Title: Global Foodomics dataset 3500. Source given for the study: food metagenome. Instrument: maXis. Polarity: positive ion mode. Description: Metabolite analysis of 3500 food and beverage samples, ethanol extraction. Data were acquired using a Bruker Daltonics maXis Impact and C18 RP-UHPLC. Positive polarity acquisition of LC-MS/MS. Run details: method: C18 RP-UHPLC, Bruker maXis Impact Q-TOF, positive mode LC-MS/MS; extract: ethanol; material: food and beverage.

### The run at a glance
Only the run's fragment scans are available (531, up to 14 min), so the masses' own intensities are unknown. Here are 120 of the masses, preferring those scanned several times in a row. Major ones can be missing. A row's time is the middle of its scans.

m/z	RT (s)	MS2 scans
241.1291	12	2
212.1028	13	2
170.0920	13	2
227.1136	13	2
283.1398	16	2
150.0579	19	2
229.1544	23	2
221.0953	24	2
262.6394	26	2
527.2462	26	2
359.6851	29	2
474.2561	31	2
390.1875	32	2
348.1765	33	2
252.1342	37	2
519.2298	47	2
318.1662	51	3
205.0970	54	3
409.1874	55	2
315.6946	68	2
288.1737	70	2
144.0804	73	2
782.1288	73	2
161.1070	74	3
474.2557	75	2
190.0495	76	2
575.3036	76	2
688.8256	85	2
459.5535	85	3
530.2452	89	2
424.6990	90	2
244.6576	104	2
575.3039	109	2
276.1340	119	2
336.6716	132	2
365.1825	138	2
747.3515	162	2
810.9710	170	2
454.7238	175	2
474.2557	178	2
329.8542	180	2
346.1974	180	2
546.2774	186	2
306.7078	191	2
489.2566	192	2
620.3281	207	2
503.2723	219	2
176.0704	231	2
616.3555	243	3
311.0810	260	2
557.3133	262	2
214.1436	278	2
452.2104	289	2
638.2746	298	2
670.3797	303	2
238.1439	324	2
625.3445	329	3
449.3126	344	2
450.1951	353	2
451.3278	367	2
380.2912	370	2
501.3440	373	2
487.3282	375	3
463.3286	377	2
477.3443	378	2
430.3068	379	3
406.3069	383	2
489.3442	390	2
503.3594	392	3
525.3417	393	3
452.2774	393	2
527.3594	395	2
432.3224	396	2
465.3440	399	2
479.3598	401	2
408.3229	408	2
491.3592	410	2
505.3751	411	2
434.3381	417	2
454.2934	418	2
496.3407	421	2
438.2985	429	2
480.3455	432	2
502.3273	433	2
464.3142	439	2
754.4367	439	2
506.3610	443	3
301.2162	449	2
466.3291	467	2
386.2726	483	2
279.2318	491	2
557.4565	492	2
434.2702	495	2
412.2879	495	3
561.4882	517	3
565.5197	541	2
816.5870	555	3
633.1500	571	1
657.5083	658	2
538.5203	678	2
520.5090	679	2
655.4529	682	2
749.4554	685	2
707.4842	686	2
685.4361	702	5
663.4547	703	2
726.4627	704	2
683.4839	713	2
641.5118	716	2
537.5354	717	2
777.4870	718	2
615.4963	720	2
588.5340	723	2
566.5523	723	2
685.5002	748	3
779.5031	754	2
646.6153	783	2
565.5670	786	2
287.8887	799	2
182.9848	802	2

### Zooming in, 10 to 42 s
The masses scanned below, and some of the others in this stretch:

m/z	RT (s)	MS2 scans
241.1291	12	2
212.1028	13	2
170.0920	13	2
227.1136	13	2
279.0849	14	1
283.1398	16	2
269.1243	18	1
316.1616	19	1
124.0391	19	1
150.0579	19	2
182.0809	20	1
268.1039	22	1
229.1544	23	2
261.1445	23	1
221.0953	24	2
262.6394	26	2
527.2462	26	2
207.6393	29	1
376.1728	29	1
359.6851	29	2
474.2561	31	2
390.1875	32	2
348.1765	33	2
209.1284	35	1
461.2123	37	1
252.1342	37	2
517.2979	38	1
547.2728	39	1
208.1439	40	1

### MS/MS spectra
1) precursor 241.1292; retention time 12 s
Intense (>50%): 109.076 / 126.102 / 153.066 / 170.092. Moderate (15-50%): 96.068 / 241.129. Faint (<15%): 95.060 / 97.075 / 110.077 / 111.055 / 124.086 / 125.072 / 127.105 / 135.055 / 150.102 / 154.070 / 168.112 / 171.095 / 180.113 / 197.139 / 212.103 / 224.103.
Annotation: [M+H]+, C10H16N4O3, Cn1cncc1CC(N=C(O)CCN)C(=O)O, Anserine [level 2]. (Organic acids and derivatives > Peptidomimetics).
Peak assignments: 241.129: C10H17N4O3+ (precursor); 224.103: C10H14N3O3+; 212.103: C9H14N3O3+; 197.139: C9H17N4O+; 180.113: C9H14N3O+; 170.092: C7H12N3O2+; 168.112: C8H14N3O+; 153.066: C7H9N2O2+ (piece *C(Cc1cncn1C)C(=O)O); 150.102: C8H12N3+; 135.055: C7H7N2O+; 126.102: C6H12N3+; 125.072: C6H9N2O+; 124.086: C6H10N3+; 111.055: C5H7N2O+; 109.076: C6H9N2+; 97.075: C5H9N2+ (piece *Cc1cncn1C); 95.060: C5H7N2+ (piece *Cc1cncn1C)

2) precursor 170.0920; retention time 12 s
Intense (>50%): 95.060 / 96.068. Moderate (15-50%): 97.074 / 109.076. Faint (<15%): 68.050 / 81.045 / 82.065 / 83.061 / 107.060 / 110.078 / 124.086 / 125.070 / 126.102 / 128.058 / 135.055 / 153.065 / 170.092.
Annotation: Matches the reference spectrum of 3-methylhistidine. Formula C7H11N3O2, ion [M+H]+, structure Cn1cncc1CC(N)C(=O)O. Compound class: Organic acids and derivatives > Carboxylic acids and derivatives.
Peak assignments: 170.092: C7H12N3O2+ (precursor); 153.065: C7H9N2O2+; 135.055: C7H7N2O+; 126.102: C6H12N3+; 125.070: C6H9N2O+; 109.076: C6H9N2+; 95.060: C5H7N2+ (piece *Cc1cncn1C); 83.061: C4H7N2+ (piece *c1cncn1C); 82.065: C5H8N+; 81.045: C4H5N2+ (piece *c1cncn1C); 68.050: C4H6N+

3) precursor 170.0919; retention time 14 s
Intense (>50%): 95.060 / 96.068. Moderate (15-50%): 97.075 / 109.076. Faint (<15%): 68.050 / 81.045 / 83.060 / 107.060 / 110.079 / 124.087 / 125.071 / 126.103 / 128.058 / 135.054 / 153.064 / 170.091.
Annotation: 3-methylhistidine, C7H11N3O2, [M+H]+, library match (level 2). SMILES Cn1cncc1CC(N)C(=O)O. Class: Organic acids and derivatives > Carboxylic acids and derivatives.
Peak assignments: 170.091: C7H12N3O2+ (precursor); 135.054: C7H7N2O+; 126.103: C6H12N3+; 125.071: C6H9N2O+; 109.076: C6H9N2+; 95.060: C5H7N2+ (piece *Cc1cncn1C); 83.060: C4H7N2+ (piece *c1cncn1C); 81.045: C4H5N2+ (piece *c1cncn1C); 68.050: C4H6N+

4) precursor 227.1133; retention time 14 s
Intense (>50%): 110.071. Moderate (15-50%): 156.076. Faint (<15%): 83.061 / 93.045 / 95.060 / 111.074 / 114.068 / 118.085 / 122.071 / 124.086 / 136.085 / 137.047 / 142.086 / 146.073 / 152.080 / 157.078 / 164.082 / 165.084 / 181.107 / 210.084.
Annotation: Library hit: Carnosine; C9H14N4O3; [M+H]+; C(c1cnc[nH]1)C(N=C(O)CCN)C(=O)O. Compound class: Peptidomimetics.
Peak assignments: 181.107: C8H13N4O+; 164.082: C8H10N3O+; 156.076: C6H10N3O2+; 122.071: C6H8N3+; 110.071: C5H8N3+ histidine immonium; 95.060: C5H7N2+; 93.045: C5H5N2+

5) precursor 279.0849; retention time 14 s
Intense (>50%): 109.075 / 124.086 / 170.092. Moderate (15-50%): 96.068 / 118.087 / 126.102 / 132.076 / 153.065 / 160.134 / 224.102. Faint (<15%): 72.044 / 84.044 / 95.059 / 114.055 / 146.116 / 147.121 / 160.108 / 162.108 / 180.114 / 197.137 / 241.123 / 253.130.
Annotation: Elutes with scan 1, and together they fit one molecule, C10H16N4O3, as [M+H]+ there and [M+K]+ here. So this ion is probably C10H16KN4O3+.
Peak assignments: 224.102: C10H14N3O3+; 170.092: C7H12N3O2+; 160.108: C6H14N3O2+; 132.076: C4H10N3O2+; 126.102: C6H12N3+; 124.086: C6H10N3+; 118.087: C5H12NO2+; 114.055: C5H8NO2+; 109.075: C6H9N2+; 95.059: C5H7N2+; 84.044: C4H6NO+; 72.044: C3H6NO+

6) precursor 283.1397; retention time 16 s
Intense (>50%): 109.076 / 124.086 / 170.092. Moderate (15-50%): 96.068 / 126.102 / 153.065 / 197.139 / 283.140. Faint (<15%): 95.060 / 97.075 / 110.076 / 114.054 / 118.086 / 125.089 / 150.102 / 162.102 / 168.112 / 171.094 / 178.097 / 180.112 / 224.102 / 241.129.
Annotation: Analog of Anserine (Cn1cncc1CC(N=C(O)CCN)C(=O)O); mass difference +42.0106, +C2H2O. That gives C12H18N4O4 ([M+H]+). The link is tentative.
Peak assignments: 283.140: C12H19N4O4+ (precursor); 241.129: C10H17N4O3+; 224.102: C10H14N3O3+; 197.139: C9H17N4O+; 180.112: C9H14N3O+; 178.097: C9H12N3O+; 170.092: C7H12N3O2+; 168.112: C8H14N3O+; 153.065: C7H9N2O2+; 150.102: C8H12N3+; 126.102: C6H12N3+; 124.086: C6H10N3+; 114.054: C5H8NO2+; 109.076: C6H9N2+; 95.060: C5H7N2+

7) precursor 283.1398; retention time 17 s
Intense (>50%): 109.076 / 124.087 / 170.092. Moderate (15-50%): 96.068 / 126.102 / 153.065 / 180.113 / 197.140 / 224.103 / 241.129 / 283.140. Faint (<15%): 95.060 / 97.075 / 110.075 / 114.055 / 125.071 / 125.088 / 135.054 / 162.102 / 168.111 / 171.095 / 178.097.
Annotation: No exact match. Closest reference: Anserine, Cn1cncc1CC(N=C(O)CCN)C(=O)O ([M+H]+ 241.1295), shifted by +42.0106 (+C2H2O). Ion C12H19N4O4+, neutral C12H18N4O4. The scaffold is a hypothesis.
Peak assignments: 283.140: C12H19N4O4+ (precursor); 241.129: C10H17N4O3+; 224.103: C10H14N3O3+; 197.140: C9H17N4O+; 180.113: C9H14N3O+; 178.097: C9H12N3O+; 170.092: C7H12N3O2+; 153.065: C7H9N2O2+; 135.054: C7H7N2O+; 126.102: C6H12N3+; 125.071: C6H9N2O+; 124.087: C6H10N3+; 114.055: C5H8NO2+; 109.076: C6H9N2+; 97.075: C5H9N2+; 95.060: C5H7N2+

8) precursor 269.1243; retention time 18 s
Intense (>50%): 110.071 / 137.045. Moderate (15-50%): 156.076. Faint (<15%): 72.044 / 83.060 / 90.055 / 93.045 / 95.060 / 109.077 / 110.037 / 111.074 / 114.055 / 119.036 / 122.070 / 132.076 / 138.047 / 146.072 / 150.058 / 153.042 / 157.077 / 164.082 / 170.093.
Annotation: Level 3: C11H16N4O4 | [M+H]+ | N-Acetyl-L-carnosine or isomer | CC(=O)NCCC(=O)NC(Cc1cnc[nH]1)C(=O)O. Class: Organic acids and derivatives > Peptidomimetics.
Peak assignments: 164.082: C8H10N3O+; 156.076: C6H10N3O2+; 114.055: C5H8NO2+; 110.071: C5H8N3+; 95.060: C5H7N2+; 93.045: C5H5N2+; 83.060: C4H7N2+; 72.044: C3H6NO+

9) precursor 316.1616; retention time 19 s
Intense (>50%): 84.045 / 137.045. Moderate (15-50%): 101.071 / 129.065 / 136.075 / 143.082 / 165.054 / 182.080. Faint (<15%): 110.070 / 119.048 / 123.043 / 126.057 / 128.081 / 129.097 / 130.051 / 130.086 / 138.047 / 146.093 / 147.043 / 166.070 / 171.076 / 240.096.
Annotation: [M+H]+ of C12H21N5O5; probably N2-Acetyl-glutaminyl-glutamamide, CC(=O)NC(CCC(N)=O)C(=O)NC(CCC(N)=O)C(N)=O or a near isomer. (p = 0.74). Likely class: Carboxylic acids and derivatives.
Peak assignments: 240.096: C10H14N3O4+; 171.076: C7H11N2O3+; 165.054: C9H9O3+; 147.043: C9H7O2+; 143.082: C6H11N2O2+; 137.045: C5H5N4O+; 136.075: C8H10NO+; 129.065: C5H9N2O2+; 128.081: C5H10N3O+; 123.043: C7H7O2+; 119.048: C8H7O+; 110.070: C5H8N3+; 101.071: C4H9N2O+; 84.045: C4H6NO+

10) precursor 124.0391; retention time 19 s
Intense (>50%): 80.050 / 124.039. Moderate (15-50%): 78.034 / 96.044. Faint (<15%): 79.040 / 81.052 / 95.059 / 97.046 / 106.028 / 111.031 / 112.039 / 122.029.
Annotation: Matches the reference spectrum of nicotinic acid. Formula C6H5NO2, ion [M+H]+, structure O=C(O)c1cccnc1. Could also be Isonicotinic acid (O=C(O)c1ccncc1). (Organoheterocyclic compounds > Pyridines and derivatives).
Peak assignments: 124.039: C6H6NO2+ (precursor); 106.028: C6H4NO+; 96.044: C5H6NO+; 80.050: C5H6N+; 78.034: C5H4N+

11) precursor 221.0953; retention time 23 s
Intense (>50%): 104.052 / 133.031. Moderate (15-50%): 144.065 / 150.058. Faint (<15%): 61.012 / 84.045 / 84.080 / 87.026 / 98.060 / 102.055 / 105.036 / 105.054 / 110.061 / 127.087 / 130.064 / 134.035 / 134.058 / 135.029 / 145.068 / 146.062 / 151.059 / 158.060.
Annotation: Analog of Met-C4:0 (CCCC(=O)NC(CCSC)C(=O)O); mass difference +0.9952, +N -CH. Formula C8H16N2O3S, [M+H]+. Treat the relationship as a lead only.
Peak assignments: 150.058: C5H12NO2S+; 133.031: C5H9O2S+; 127.087: C6H11N2O+; 104.052: C4H10NS+; 102.055: C4H8NO2+; 87.026: C4H7S+; 84.045: C4H6NO+

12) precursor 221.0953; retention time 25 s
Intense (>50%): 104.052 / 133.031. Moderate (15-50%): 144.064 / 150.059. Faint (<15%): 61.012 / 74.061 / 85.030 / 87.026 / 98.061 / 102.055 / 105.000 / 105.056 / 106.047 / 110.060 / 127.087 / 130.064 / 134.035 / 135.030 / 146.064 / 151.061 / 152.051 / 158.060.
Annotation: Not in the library, but it fragments like Met-C4:0 (CCCC(=O)NC(CCSC)C(=O)O) offset by +0.9952 = +N -CH. So [M+H]+ of C8H16N2O3S. The link is tentative.
Peak assignments: 150.059: C5H12NO2S+; 133.031: C5H9O2S+; 127.087: C6H11N2O+; 105.000: C3H5O2S+; 104.052: C4H10NS+; 102.055: C4H8NO2+; 87.026: C4H7S+

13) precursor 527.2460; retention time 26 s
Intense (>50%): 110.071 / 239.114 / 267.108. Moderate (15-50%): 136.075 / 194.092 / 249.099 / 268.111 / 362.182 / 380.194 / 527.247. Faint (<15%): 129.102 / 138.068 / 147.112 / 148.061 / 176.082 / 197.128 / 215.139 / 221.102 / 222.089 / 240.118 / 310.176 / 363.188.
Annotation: Likely formula C22H34N6O9 ([M+H]+, ion C22H35N6O9+). (p = 0.96). Likely class: Polypeptides.
Peak assignments: 527.247: C22H35N6O9+ (precursor); 310.176: C15H24N3O4+; 249.099: C11H13N4O3+; 239.114: C10H15N4O3+; 215.139: C10H19N2O3+; 197.128: C10H17N2O2+; 194.092: C9H12N3O2+; 176.082: C9H10N3O+; 147.112: C6H15N2O2+; 136.075: C8H10NO+; 129.102: C6H13N2O+; 110.071: C5H8N3+

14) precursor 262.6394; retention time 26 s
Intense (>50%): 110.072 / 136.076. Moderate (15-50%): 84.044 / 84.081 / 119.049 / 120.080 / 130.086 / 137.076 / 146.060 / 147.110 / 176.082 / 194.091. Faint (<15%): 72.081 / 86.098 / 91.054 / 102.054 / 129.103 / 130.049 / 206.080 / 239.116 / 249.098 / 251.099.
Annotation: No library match. No confident formula.

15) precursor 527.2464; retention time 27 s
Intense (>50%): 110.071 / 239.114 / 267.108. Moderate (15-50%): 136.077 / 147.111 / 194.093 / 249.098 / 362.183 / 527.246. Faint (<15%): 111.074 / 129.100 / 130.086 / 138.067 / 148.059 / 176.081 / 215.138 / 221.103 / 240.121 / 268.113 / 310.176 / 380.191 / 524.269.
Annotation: Likely formula C22H34N6O9 ([M+H]+, ion C22H35N6O9+). (p = 0.97). Likely class: Polypeptides.
Peak assignments: 527.246: C22H35N6O9+ (precursor); 310.176: C15H24N3O4+; 239.114: C10H15N4O3+; 215.138: C10H19N2O3+; 194.093: C9H12N3O2+; 176.081: C9H10N3O+; 138.067: C6H8N3O+; 130.086: C6H12NO2+; 110.071: C5H8N3+

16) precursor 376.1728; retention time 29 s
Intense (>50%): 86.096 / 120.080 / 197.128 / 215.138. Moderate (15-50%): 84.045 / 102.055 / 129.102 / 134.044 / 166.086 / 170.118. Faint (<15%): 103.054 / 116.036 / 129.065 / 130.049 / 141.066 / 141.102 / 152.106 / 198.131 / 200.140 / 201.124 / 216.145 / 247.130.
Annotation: Likely formula C15H25N3O8 ([M+H]+, ion C15H26N3O8+). (p = 0.98).
Structure candidates for C15H25N3O8 [M+H]+, most likely first: Glu-Leu-Asp, CC(C)CC(NC(=O)C(N)CCC(=O)O)C(=O)NC(CC(=O)O)C(=O)O: 11%; Glu-Ile-Asp, CCC(C)C(NC(=O)C(N)CCC(=O)O)C(=O)NC(CC(=O)O)C(=O)O: 6%; none of these: 83%
Peak assignments: 247.130: C13H17N3O2+•; 215.138: C10H19N2O3+; 201.124: C9H17N2O3+; 200.140: C9H18N3O2+; 197.128: C10H17N2O2+; 170.118: C9H16NO2+; 166.086: C9H12NO2+; 152.106: C9H14NO+; 141.102: C7H13N2O+; 141.066: C6H9N2O2+; 134.044: C4H8NO4+; 130.049: C5H8NO3+; 129.102: C6H13N2O+; 129.065: C5H9N2O2+; 120.080: C8H10N+; 116.036: C7H4N2+•; 103.054: C8H7+; 102.055: C4H8NO2+; 86.096: C5H12N+; 84.045: C4H6NO+

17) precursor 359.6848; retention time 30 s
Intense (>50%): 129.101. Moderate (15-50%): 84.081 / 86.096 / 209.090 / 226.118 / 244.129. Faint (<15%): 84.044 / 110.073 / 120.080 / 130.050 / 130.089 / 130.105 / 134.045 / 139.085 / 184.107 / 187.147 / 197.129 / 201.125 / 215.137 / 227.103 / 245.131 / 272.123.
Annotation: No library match. No confident formula. Low-mass fragments fit 86.096 C5H12N+, 84.081 C5H10N+. Possible markers: 86.096 (leucine or isoleucine immonium), 84.081 (lysine or pipecolate immonium).

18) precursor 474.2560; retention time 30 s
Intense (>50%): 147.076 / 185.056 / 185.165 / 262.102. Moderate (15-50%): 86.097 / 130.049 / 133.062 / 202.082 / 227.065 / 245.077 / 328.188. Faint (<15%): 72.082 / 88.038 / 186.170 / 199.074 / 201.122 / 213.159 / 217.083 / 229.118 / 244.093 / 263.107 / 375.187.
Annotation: Likely formula C20H35N5O8 ([M+H]+, ion C20H36N5O8+). (p = 0.98).
Peak assignments: 375.187: C15H27N4O7+; 262.102: C9H16N3O6+; 245.077: C9H13N2O6+; 244.093: C9H14N3O5+; 229.118: C10H17N2O4+; 227.065: C9H11N2O5+; 217.083: C8H13N2O5+; 213.159: C11H21N2O2+; 202.082: C7H12N3O4+; 199.074: C13H11O2+; 185.165: C10H21N2O+; 185.056: C7H9N2O4+; 147.076: C5H11N2O3+; 130.049: C5H8NO3+; 86.097: C5H12N+

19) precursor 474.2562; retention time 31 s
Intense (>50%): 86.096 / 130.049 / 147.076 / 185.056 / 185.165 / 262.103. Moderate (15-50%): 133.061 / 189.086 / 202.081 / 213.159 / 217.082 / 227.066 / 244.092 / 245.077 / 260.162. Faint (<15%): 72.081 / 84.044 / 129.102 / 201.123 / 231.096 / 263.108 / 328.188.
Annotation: Likely formula C20H35N5O8 ([M+H]+, ion C20H36N5O8+). (p = 0.99).
Peak assignments: 262.103: C9H16N3O6+; 245.077: C9H13N2O6+; 244.092: C9H14N3O5+; 231.096: C9H15N2O5+; 227.066: C9H11N2O5+; 217.082: C8H13N2O5+; 213.159: C11H21N2O2+; 202.081: C7H12N3O4+; 201.123: C9H17N2O3+; 189.086: C7H13N2O4+; 185.165: C10H21N2O+; 185.056: C7H9N2O4+; 147.076: C5H11N2O3+; 133.061: C4H9N2O3+; 130.049: C5H8NO3+; 129.102: C6H13N2O+; 86.096: C5H12N+; 84.044: C4H6NO+; 72.081: C4H10N+

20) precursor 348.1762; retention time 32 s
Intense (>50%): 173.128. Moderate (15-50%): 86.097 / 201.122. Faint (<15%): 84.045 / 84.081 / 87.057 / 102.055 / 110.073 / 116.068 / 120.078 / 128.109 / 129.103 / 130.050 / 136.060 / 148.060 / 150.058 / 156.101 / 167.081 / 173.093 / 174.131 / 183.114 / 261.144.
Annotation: Likely formula C14H25N3O7 ([M+H]+, ion C14H26N3O7+). (p = 0.96). Likely class: Polypeptides.
Structure candidates for C14H25N3O7 [M+H]+, most likely first: Leu-Ser-Glu, CC(C)CC(N)C(=O)NC(CO)C(=O)NC(CCC(=O)O)C(=O)O: 17%; none of these: 83%
Peak assignments: 261.144: C11H21N2O5+; 201.122: C9H17N2O3+; 173.128: C8H17N2O2+; 156.101: C8H14NO2+; 148.060: C5H10NO4+; 130.050: C5H8NO3+; 102.055: C4H8NO2+; 86.097: C5H12N+; 84.045: C4H6NO+

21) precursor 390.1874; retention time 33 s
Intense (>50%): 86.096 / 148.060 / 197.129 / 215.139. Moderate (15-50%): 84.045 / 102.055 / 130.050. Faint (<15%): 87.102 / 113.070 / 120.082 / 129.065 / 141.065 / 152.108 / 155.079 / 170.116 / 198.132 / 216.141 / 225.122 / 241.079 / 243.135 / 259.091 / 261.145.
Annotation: [M+H]+ of C16H27N3O8; a weak lead is Glu-Leu-Glu, CC(C)CC(NC(=O)C(N)CCC(=O)O)C(=O)NC(CCC(=O)O)C(=O)O or something close to it. (p = 0.62). Likely class: Polypeptides.
Peak assignments: 261.145: C11H21N2O5+; 259.091: C10H15N2O6+; 215.139: C10H19N2O3+; 197.129: C10H17N2O2+; 148.060: C5H10NO4+; 141.065: C6H9N2O2+; 130.050: C5H8NO3+; 129.065: C5H9N2O2+; 102.055: C4H8NO2+; 86.096: C5H12N+; 84.045: C4H6NO+

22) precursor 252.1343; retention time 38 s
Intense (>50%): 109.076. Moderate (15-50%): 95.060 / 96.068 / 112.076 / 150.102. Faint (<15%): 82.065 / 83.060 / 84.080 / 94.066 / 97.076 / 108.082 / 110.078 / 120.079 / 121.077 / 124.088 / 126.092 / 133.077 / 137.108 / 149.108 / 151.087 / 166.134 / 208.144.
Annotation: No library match. Ranked ion formulas (unconfirmed): C12H18N3O3+, score 0.40. Low-mass fragments fit 150.102 C8H12N3+, 112.076 C6H10NO+, 109.076 C6H9N2+, 97.076 C5H9N2+, 95.060 C5H7N2+.

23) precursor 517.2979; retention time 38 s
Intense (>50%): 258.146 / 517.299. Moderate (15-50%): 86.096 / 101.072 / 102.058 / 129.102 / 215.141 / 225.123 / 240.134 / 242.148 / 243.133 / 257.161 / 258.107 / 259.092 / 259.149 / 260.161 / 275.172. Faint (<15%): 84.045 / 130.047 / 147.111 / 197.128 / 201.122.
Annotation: Likely formula C22H40N6O8 ([M+H]+, ion C22H41N6O8+). (p = 0.96).
Peak assignments: 517.299: C22H41N6O8+ (precursor); 258.107: C10H16N3O5+; 257.161: C11H21N4O3+; 243.133: C11H19N2O4+; 242.148: C9H18N6O2+•; 240.134: C11H18N3O3+; 225.123: C11H17N2O3+; 215.141: C13H17N3+•; 201.122: C9H17N2O3+; 197.128: C10H17N2O2+; 129.102: C6H13N2O+; 86.096: C5H12N+; 84.045: C4H6NO+

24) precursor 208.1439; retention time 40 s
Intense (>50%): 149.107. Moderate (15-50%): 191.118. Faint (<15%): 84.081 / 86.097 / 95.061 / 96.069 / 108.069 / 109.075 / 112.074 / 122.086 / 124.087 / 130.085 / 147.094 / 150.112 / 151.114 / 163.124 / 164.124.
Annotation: C11H18N3O+ fits the precursor's mass; [M+H]+ of C11H17N3O. Structure not assigned.
Peak assignments: 191.118: C11H15N2O+; 149.107: C9H13N2+; 109.075: C6H9N2+

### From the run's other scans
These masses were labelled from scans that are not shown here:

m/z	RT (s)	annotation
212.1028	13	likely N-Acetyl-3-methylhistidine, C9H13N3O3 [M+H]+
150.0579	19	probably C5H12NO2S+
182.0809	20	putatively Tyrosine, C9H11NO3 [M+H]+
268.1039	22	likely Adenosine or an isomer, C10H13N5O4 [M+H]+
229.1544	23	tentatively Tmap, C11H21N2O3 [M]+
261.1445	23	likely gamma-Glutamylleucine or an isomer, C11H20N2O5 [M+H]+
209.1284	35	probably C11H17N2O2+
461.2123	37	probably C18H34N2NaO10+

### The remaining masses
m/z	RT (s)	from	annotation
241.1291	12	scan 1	putatively Anserine, C10H16N4O3 [M+H]+
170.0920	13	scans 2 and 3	putatively 3-methylhistidine, C7H11N3O2 [M+H]+
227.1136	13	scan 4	putatively Carnosine, C9H14N4O3 [M+H]+
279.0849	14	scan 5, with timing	probably [M+K]+ of the molecule that gives 241.1291 (putatively Anserine)
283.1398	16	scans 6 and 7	probably C12H18N4O4 [M+H]+
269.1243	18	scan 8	tentatively N-Acetyl-L-carnosine or an isomer, C11H16N4O4 [M+H]+
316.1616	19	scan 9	likely N2-Acetyl-glutaminyl-glutamamide or an isomer, C12H21N5O5 [M+H]+
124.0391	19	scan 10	putatively nicotinic acid or an isomer, C6H5NO2 [M+H]+
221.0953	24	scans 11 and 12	probably C8H16N2O3S [M+H]+
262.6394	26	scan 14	unassigned
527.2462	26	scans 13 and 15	probably C22H34N6O9 [M+H]+
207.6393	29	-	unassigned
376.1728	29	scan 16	probably C15H25N3O8 [M+H]+
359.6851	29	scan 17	unassigned
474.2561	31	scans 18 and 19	probably C20H35N5O8 [M+H]+
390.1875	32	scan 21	tentatively Glu-Leu-Glu or an isomer, C16H27N3O8 [M+H]+
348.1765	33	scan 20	probably C14H25N3O7 [M+H]+
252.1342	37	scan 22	unassigned
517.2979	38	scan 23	probably C22H40N6O8 [M+H]+
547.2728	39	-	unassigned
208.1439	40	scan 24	probably C11H17N3O [M+H]+

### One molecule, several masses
- At 12 s, 2 masses probably come from one molecule, putatively Anserine (C10H16N4O3): 241.1291 [M+H]+ and 279.0849 [M+K]+.